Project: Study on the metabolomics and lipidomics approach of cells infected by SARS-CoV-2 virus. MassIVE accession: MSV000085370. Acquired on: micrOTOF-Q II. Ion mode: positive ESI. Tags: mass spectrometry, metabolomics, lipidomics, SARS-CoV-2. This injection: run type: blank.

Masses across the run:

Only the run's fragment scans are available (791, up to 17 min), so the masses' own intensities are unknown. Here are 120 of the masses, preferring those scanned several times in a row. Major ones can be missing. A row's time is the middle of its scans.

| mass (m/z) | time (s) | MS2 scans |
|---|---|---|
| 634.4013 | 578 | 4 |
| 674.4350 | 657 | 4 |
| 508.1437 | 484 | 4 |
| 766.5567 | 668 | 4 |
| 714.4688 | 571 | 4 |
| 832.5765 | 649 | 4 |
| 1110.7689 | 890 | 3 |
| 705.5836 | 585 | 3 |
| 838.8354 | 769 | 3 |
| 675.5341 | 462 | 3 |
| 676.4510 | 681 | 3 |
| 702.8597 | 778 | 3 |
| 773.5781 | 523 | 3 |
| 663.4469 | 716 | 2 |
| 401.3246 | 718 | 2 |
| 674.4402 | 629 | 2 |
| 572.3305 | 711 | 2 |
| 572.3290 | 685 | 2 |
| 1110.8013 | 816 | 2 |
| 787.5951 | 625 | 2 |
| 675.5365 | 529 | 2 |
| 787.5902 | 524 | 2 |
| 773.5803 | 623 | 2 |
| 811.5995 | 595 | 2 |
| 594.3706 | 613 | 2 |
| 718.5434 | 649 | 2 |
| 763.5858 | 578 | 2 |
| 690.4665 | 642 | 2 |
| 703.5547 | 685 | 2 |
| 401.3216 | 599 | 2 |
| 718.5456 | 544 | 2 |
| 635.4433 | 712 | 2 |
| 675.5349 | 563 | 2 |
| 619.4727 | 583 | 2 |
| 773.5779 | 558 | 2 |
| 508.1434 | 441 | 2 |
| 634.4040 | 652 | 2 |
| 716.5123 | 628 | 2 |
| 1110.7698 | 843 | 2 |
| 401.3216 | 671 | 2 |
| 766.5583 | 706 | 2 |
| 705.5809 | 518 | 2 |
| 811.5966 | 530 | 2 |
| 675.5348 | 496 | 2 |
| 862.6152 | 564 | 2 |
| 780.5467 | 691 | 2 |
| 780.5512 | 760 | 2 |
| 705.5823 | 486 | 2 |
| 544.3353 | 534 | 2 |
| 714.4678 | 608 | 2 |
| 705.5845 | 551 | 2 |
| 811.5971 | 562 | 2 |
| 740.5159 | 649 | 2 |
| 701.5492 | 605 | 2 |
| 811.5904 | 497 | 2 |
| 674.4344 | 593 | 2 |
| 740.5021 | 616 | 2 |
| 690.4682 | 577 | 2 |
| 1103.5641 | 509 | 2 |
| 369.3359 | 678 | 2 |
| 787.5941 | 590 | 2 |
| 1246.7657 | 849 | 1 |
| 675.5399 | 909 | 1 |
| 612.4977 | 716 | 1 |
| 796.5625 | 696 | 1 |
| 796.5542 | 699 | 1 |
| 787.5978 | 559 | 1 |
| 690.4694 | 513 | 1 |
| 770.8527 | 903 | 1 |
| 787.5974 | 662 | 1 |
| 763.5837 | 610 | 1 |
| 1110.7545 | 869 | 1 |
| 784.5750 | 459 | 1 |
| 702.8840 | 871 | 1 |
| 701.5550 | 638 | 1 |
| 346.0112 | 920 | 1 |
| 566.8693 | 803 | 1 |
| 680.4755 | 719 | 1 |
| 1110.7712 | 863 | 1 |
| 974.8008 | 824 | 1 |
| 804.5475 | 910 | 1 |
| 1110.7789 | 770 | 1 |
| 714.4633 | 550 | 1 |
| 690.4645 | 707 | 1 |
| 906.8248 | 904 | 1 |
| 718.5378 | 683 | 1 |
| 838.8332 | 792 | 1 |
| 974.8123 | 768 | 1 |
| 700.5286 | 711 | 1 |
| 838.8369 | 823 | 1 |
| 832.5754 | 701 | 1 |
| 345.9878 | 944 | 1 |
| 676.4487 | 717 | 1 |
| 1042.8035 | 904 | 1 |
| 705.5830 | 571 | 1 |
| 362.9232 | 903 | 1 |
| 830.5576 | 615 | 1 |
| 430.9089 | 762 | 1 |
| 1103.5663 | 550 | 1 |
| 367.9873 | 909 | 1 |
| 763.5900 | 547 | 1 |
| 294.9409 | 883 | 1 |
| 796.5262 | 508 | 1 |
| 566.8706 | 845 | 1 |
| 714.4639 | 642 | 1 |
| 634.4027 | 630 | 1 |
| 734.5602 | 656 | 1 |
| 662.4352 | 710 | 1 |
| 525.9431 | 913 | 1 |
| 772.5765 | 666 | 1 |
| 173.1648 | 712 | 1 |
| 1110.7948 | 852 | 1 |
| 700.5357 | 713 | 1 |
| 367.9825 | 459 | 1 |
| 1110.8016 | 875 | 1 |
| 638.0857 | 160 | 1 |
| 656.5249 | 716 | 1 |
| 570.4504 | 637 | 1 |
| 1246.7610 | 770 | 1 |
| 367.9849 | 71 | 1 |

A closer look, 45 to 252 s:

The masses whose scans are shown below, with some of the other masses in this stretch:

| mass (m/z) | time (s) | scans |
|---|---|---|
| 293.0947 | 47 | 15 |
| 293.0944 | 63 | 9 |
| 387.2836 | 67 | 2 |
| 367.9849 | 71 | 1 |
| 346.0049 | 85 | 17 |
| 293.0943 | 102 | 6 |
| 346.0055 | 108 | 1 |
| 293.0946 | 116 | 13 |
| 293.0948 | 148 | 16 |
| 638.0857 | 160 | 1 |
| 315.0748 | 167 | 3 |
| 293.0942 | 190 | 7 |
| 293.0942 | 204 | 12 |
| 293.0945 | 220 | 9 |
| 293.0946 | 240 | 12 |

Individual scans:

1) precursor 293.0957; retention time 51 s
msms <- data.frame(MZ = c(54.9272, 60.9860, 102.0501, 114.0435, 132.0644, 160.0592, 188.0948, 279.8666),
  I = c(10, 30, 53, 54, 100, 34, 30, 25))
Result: Composition C10H17N2O8+; not identified further. This scan alone may not settle the call.

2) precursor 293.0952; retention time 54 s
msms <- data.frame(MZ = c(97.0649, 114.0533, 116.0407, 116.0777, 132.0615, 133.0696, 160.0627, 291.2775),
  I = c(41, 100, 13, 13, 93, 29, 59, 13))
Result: EDTA, O=C(O)CN(CCN(CC(=O)O)CC(=O)O)CC(=O)O; C10H16N2O8, [M+H]+. No standard was run.
Possible structures for C10H16N2O8 [M+H]+ (probability):
EDTA, O=C(O)CN(CCN(CC(=O)O)CC(=O)O)CC(=O)O: 0.90
other: 0.10
Peak assignments:
m/z 97.0649 C6H9O+
m/z 114.0533 C5H8NO2+
m/z 160.0627 C9H8N2O+•

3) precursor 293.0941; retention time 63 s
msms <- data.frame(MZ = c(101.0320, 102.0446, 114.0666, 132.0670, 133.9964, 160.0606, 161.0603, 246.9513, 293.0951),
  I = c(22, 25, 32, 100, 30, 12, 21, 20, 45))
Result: Likely EDTA, O=C(O)CN(CCN(CC(=O)O)CC(=O)O)CC(=O)O or a close isomer (C10H16N2O8, [M+H]+). Likely class: Carboxylic acids and derivatives.
Possible structures for C10H16N2O8 [M+H]+ (probability):
EDTA, O=C(O)CN(CCN(CC(=O)O)CC(=O)O)CC(=O)O: 0.41
other: 0.59
Peak assignments:
m/z 132.0670 C8H8N2+•
m/z 293.0951 precursor

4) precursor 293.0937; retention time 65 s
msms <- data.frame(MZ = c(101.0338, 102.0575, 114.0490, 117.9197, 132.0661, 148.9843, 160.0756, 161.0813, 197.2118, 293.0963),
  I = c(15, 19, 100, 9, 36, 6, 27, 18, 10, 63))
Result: Best ion formula, uncertain: C10H17N2O8+. This scan alone may not settle the call.

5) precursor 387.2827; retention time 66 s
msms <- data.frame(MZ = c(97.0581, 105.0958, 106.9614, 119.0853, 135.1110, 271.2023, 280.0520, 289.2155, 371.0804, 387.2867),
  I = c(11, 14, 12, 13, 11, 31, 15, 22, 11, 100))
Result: By mass alone: 135.1110 C5H15N2O2+, 119.0853 C9H11+.

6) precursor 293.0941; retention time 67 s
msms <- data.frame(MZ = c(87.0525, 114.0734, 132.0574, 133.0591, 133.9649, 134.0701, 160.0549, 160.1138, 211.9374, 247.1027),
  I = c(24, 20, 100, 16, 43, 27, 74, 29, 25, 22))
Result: Best ion formula, uncertain: C10H17N2O8+. This scan alone may not settle the call.

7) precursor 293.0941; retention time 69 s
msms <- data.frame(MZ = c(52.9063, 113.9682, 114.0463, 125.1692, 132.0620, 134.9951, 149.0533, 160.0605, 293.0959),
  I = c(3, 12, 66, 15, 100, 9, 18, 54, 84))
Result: Composition C10H17N2O8+; not identified further.

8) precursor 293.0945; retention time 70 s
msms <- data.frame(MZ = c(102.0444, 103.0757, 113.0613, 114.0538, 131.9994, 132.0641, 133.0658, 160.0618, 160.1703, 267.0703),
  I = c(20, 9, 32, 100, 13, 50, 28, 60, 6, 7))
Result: [M+H]+ of C10H16N2O8, probably EDTA, O=C(O)CN(CCN(CC(=O)O)CC(=O)O)CC(=O)O.
Possible structures for C10H16N2O8 [M+H]+ (probability):
EDTA, O=C(O)CN(CCN(CC(=O)O)CC(=O)O)CC(=O)O: 0.89
other: 0.11
Peak assignments:
m/z 103.0757 C5H11O2+
m/z 114.0538 C5H8NO2+
m/z 132.0641 C5H10NO3+
m/z 160.0618 C9H8N2O+•

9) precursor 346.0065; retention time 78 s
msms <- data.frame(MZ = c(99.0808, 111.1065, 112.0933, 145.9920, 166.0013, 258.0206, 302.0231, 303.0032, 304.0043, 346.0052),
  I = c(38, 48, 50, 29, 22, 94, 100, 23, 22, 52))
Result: Mass differences fit HNCO to 303.0032. By mass alone: 99.0808 C6H11O+.

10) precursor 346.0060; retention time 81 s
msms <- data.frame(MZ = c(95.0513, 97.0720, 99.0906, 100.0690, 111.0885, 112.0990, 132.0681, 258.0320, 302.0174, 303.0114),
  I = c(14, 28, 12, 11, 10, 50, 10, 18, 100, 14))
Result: Mass differences fit CO2 to 302.0174. By mass alone: 99.0906 C5H11N2+.

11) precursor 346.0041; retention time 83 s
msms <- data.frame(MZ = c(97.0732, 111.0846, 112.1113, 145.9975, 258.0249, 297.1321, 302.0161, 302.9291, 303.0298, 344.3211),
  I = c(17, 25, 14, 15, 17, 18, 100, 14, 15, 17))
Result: Mass differences fit CO2 to 302.0161. By mass alone: 112.1113 C7H14N+.

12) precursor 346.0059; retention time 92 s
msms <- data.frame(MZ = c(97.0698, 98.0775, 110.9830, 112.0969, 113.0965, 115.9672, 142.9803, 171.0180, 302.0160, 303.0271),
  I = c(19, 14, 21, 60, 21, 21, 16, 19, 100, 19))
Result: Mass differences fit CO2 to 302.0160. By mass alone: 113.0965 C7H13O+.

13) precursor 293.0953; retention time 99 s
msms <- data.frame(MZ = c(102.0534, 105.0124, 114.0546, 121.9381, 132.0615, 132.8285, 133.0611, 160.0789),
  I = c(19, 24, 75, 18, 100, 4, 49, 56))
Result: Composition C10H17N2O8+; not identified further.

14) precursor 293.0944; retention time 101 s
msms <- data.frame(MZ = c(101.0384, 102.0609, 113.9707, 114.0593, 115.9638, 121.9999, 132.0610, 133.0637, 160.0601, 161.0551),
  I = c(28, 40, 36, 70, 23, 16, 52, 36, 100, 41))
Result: [M+H]+ of C10H16N2O8, probably EDTA, O=C(O)CN(CCN(CC(=O)O)CC(=O)O)CC(=O)O. Likely class: Carboxylic acids and derivatives.
Possible structures for C10H16N2O8 [M+H]+ (probability):
EDTA, O=C(O)CN(CCN(CC(=O)O)CC(=O)O)CC(=O)O: 0.87
other: 0.13
Peak assignments:
m/z 101.0384 C8H5+
m/z 133.0637 C9H9O+
m/z 160.0601 C6H10NO4+ (*CCN(CC(=O)O)CC(=O)O)
m/z 161.0551 C5H9N2O4+

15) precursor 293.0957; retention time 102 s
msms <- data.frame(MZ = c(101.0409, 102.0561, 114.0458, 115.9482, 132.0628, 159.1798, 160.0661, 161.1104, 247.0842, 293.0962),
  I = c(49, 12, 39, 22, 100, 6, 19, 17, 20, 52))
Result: Composition C10H17N2O8+; not identified further. This scan alone may not settle the call.

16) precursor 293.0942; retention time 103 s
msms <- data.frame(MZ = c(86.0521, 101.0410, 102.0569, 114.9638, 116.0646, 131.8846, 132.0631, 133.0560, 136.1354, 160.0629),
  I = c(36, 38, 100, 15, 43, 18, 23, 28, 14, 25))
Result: Best ion formula, uncertain: C10H17N2O8+. This scan alone may not settle the call. Some main peaks are unassigned, so the spectrum may be mixed.

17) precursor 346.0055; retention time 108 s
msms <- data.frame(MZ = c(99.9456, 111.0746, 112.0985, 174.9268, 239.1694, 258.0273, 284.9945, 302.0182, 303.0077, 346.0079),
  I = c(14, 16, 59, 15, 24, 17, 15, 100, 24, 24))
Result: Mass differences fit CO2 to 302.0182.

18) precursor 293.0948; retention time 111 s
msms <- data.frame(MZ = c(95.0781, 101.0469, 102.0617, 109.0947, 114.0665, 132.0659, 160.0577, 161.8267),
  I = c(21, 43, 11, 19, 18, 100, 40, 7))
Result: Composition C10H17N2O8+; not identified further. This scan alone may not settle the call.

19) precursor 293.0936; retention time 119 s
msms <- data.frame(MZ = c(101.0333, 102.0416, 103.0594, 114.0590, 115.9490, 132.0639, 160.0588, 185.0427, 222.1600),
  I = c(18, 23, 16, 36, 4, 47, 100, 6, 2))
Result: [M+H]+ of C10H16N2O8; best candidate, uncertain: EDTA, O=C(O)CN(CCN(CC(=O)O)CC(=O)O)CC(=O)O. This scan alone may not settle the call.
Possible structures for C10H16N2O8 [M+H]+ (probability):
EDTA, O=C(O)CN(CCN(CC(=O)O)CC(=O)O)CC(=O)O: 0.52
other: 0.48
Peak assignments:
m/z 101.0333 C3H5N2O2+
m/z 132.0639 C5H10NO3+
m/z 160.0588 C6H10NO4+
m/z 185.0427 C8H9O5+

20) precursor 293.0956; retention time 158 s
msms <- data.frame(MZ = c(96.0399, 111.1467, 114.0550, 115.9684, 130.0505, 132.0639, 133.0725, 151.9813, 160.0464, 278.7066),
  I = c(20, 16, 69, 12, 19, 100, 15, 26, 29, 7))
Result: EDTA, O=C(O)CN(CCN(CC(=O)O)CC(=O)O)CC(=O)O; C10H16N2O8, [M+H]+. No standard was run.
Possible structures for C10H16N2O8 [M+H]+ (probability):
EDTA, O=C(O)CN(CCN(CC(=O)O)CC(=O)O)CC(=O)O: 0.96
other: 0.04
Peak assignments:
m/z 114.0550 C5H8NO2+
m/z 132.0639 C5H10NO3+
m/z 151.9813 C2H2NO7+

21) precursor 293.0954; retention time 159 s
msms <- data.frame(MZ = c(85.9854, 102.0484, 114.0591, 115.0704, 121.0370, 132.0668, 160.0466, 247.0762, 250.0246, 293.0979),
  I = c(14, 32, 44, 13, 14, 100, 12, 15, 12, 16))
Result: Ion C10H17N2O8+, likely [M+H]+ of C10H16N2O8; structure open.
Peak assignments:
m/z 132.0668 C8H8N2+•
m/z 293.0979 precursor

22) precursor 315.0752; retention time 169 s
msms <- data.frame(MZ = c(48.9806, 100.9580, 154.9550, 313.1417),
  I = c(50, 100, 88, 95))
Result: Best ion formula, uncertain: C10H16N2NaO8+. This ion alone may not settle the call.

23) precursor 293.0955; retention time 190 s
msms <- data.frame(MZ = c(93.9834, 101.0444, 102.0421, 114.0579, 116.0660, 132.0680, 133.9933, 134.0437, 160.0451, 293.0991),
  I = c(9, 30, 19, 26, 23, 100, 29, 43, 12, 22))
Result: Ion C10H17N2O8+, likely [M+H]+ of C10H16N2O8; structure open.
Possible structures for C10H16N2O8 [M+H]+ (probability):
EDTA, O=C(O)CN(CCN(CC(=O)O)CC(=O)O)CC(=O)O: 0.47
COC(=O)C(O)CC(N)C(=O)NC(CC(=O)O)C(=O)O (in silico): 0.03
other: 0.50
Peak assignments:
m/z 132.0680 C8H8N2+•
m/z 134.0437 C4H8NO4+
m/z 293.0991 precursor

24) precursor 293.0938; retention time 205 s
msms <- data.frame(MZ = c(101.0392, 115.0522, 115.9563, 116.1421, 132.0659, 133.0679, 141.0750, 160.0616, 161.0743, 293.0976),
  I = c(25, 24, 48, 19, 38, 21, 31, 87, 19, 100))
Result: Best ion formula, uncertain: C10H17N2O8+. This scan alone may not settle the call.

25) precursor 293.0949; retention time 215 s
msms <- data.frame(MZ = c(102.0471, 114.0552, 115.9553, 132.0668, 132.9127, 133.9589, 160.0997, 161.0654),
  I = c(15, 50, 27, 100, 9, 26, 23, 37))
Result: Ion C10H17N2O8+, likely [M+H]+ of C10H16N2O8; structure open.
Peak assignments:
m/z 114.0552 C5H8NO2+
m/z 132.0668 C8H8N2+•

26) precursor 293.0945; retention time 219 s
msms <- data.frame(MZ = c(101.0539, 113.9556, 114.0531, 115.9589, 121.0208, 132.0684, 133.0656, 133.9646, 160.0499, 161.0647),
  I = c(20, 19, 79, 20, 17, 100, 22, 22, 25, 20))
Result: [M+H]+ of C10H16N2O8, probably EDTA, O=C(O)CN(CCN(CC(=O)O)CC(=O)O)CC(=O)O.

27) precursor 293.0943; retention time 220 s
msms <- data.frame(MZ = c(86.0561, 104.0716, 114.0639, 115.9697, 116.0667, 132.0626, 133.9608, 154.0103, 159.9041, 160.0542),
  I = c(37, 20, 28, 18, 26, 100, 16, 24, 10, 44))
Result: Best ion formula, uncertain: C10H17N2O8+.

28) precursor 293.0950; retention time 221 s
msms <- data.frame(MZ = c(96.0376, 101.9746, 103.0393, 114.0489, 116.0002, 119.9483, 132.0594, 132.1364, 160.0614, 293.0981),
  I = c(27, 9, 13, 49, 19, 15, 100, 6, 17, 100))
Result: Composition C10H17N2O8+; not identified further. Some main peaks are unassigned, so the spectrum may be mixed.

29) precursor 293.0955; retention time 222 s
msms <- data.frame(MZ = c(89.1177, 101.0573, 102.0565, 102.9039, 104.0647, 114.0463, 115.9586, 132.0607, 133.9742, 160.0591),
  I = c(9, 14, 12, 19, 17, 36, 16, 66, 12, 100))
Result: [M+H]+ of C10H16N2O8; best candidate, uncertain: EDTA, O=C(O)CN(CCN(CC(=O)O)CC(=O)O)CC(=O)O. Some main peaks are unassigned, so the spectrum may be mixed.

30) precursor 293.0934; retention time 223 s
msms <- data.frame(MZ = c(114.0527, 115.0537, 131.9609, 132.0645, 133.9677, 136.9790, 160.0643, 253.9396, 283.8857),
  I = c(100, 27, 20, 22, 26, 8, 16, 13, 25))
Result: Composition C10H17N2O8+; not identified further. This scan alone may not settle the call.

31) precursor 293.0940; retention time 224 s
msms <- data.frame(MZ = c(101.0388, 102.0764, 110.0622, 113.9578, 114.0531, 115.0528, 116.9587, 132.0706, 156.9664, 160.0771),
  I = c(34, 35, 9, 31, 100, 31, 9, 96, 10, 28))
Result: Best ion formula, uncertain: C10H17N2O8+. This scan alone may not settle the call.

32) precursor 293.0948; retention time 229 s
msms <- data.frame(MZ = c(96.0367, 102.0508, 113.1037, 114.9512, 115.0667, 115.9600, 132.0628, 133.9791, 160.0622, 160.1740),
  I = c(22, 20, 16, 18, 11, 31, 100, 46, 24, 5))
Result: Composition C10H17N2O8+; not identified further. Some main peaks are unassigned, so the spectrum may be mixed.

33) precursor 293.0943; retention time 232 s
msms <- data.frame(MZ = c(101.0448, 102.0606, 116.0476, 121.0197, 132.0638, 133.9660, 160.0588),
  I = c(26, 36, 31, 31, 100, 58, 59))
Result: [M+H]+ of C10H16N2O8; best candidate, uncertain: EDTA, O=C(O)CN(CCN(CC(=O)O)CC(=O)O)CC(=O)O.

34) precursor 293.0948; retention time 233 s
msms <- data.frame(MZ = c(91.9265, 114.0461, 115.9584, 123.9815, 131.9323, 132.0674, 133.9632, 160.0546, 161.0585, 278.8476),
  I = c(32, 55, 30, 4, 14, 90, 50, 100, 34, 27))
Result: Composition C10H17N2O8+; not identified further. Some main peaks are unassigned, so the spectrum may be mixed.

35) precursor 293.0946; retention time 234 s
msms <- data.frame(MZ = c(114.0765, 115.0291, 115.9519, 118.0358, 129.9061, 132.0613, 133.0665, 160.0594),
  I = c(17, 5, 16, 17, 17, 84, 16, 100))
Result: [M+H]+ of C10H16N2O8; best candidate, uncertain: EDTA, O=C(O)CN(CCN(CC(=O)O)CC(=O)O)CC(=O)O.

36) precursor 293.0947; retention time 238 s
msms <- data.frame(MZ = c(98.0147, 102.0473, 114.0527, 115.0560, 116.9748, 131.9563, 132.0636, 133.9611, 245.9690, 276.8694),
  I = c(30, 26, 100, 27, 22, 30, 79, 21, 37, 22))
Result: Composition C10H17N2O8+; not identified further. This scan alone may not settle the call.

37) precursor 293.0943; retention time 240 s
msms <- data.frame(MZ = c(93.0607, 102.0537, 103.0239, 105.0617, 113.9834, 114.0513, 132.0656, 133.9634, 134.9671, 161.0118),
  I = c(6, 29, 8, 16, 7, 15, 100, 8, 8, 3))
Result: [M+H]+ of C10H16N2O8, probably EDTA, O=C(O)CN(CCN(CC(=O)O)CC(=O)O)CC(=O)O.
Possible structures for C10H16N2O8 [M+H]+ (probability):
EDTA, O=C(O)CN(CCN(CC(=O)O)CC(=O)O)CC(=O)O: 0.72
O=CC(O)N(CCN(CC(=O)O)CC(=O)O)CC(=O)O: 0.05
CC(=O)ON(CCN(CC(=O)O)CC(=O)O)CC(=O)O: 0.05
O=COCN(CCN(CC(=O)O)CC(=O)O)CC(=O)O: 0.04
other: 0.14
Peak assignments:
m/z 102.0537 C4H8NO2+
m/z 132.0656 C5H10NO3+

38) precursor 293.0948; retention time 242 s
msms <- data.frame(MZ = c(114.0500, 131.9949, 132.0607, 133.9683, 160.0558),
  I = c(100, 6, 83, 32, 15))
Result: Composition C10H17N2O8+; not identified further. Some main peaks are unassigned, so the spectrum may be mixed.

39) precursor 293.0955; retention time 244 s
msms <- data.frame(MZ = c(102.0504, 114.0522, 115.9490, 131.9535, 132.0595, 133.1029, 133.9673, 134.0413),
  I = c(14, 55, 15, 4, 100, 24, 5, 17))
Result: [M+H]+ of C10H16N2O8, probably EDTA, O=C(O)CN(CCN(CC(=O)O)CC(=O)O)CC(=O)O. Some main peaks are unassigned, so the spectrum may be mixed.

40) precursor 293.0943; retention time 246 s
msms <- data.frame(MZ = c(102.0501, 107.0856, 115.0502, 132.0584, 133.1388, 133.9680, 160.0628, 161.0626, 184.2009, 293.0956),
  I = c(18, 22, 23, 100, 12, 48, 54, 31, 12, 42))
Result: Composition C10H17N2O8+; not identified further. This scan alone may not settle the call.

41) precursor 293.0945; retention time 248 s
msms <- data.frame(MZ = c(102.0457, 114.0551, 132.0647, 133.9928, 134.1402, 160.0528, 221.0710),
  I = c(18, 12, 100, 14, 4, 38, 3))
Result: [M+H]+ of C10H16N2O8, probably EDTA, O=C(O)CN(CCN(CC(=O)O)CC(=O)O)CC(=O)O. Likely class: Carboxylic acids and derivatives. This scan alone may not settle the call.
Possible structures for C10H16N2O8 [M+H]+ (probability):
EDTA, O=C(O)CN(CCN(CC(=O)O)CC(=O)O)CC(=O)O: 0.80
other: 0.20
Peak assignments:
m/z 102.0457 C8H6+•
m/z 114.0551 C5H8NO2+
m/z 132.0647 C5H10NO3+

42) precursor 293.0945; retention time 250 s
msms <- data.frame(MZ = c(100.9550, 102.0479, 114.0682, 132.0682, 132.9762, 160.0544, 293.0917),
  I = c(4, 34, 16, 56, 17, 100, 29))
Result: Best ion formula, uncertain: C10H17N2O8+. Some main peaks are unassigned, so the spectrum may be mixed.

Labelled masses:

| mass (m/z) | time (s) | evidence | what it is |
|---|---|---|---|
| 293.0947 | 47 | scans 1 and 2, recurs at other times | EDTA, C10H16N2O8 [M+H]+, usually a lab contaminant (perhaps background, or a peak's tail) |
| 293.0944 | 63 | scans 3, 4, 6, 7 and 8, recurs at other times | likely EDTA or an isomer, C10H16N2O8 [M+H]+, usually a lab contaminant (perhaps background, or a peak's tail) |
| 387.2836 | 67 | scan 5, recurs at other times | no label (perhaps background, or a peak's tail) |
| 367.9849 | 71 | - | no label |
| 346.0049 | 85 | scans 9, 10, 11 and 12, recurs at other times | no label (perhaps background, or a peak's tail) |
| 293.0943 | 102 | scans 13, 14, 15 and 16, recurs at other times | likely EDTA, C10H16N2O8 [M+H]+, usually a lab contaminant (perhaps background, or a peak's tail) |
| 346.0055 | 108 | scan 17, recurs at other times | no label (perhaps background, or a peak's tail) |
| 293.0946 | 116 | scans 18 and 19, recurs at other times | tentatively EDTA, C10H16N2O8 [M+H]+, usually a lab contaminant (perhaps background, or a peak's tail) |
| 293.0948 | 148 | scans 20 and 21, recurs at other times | EDTA, C10H16N2O8 [M+H]+, usually a lab contaminant (perhaps background, or a peak's tail) |
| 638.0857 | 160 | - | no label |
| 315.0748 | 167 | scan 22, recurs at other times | tentatively C10H16N2NaO8+ (perhaps background, or a peak's tail) |
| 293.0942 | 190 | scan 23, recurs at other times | probably C10H16N2O8 [M+H]+ (perhaps background, or a peak's tail) |
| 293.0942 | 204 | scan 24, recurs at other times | tentatively C10H17N2O8+ (perhaps background, or a peak's tail) |
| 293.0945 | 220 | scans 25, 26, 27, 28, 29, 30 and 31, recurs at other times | likely EDTA, C10H16N2O8 [M+H]+, usually a lab contaminant (perhaps background, or a peak's tail) |
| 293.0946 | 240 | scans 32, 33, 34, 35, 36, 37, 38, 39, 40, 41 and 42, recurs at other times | likely EDTA, C10H16N2O8 [M+H]+, usually a lab contaminant (perhaps background, or a peak's tail) |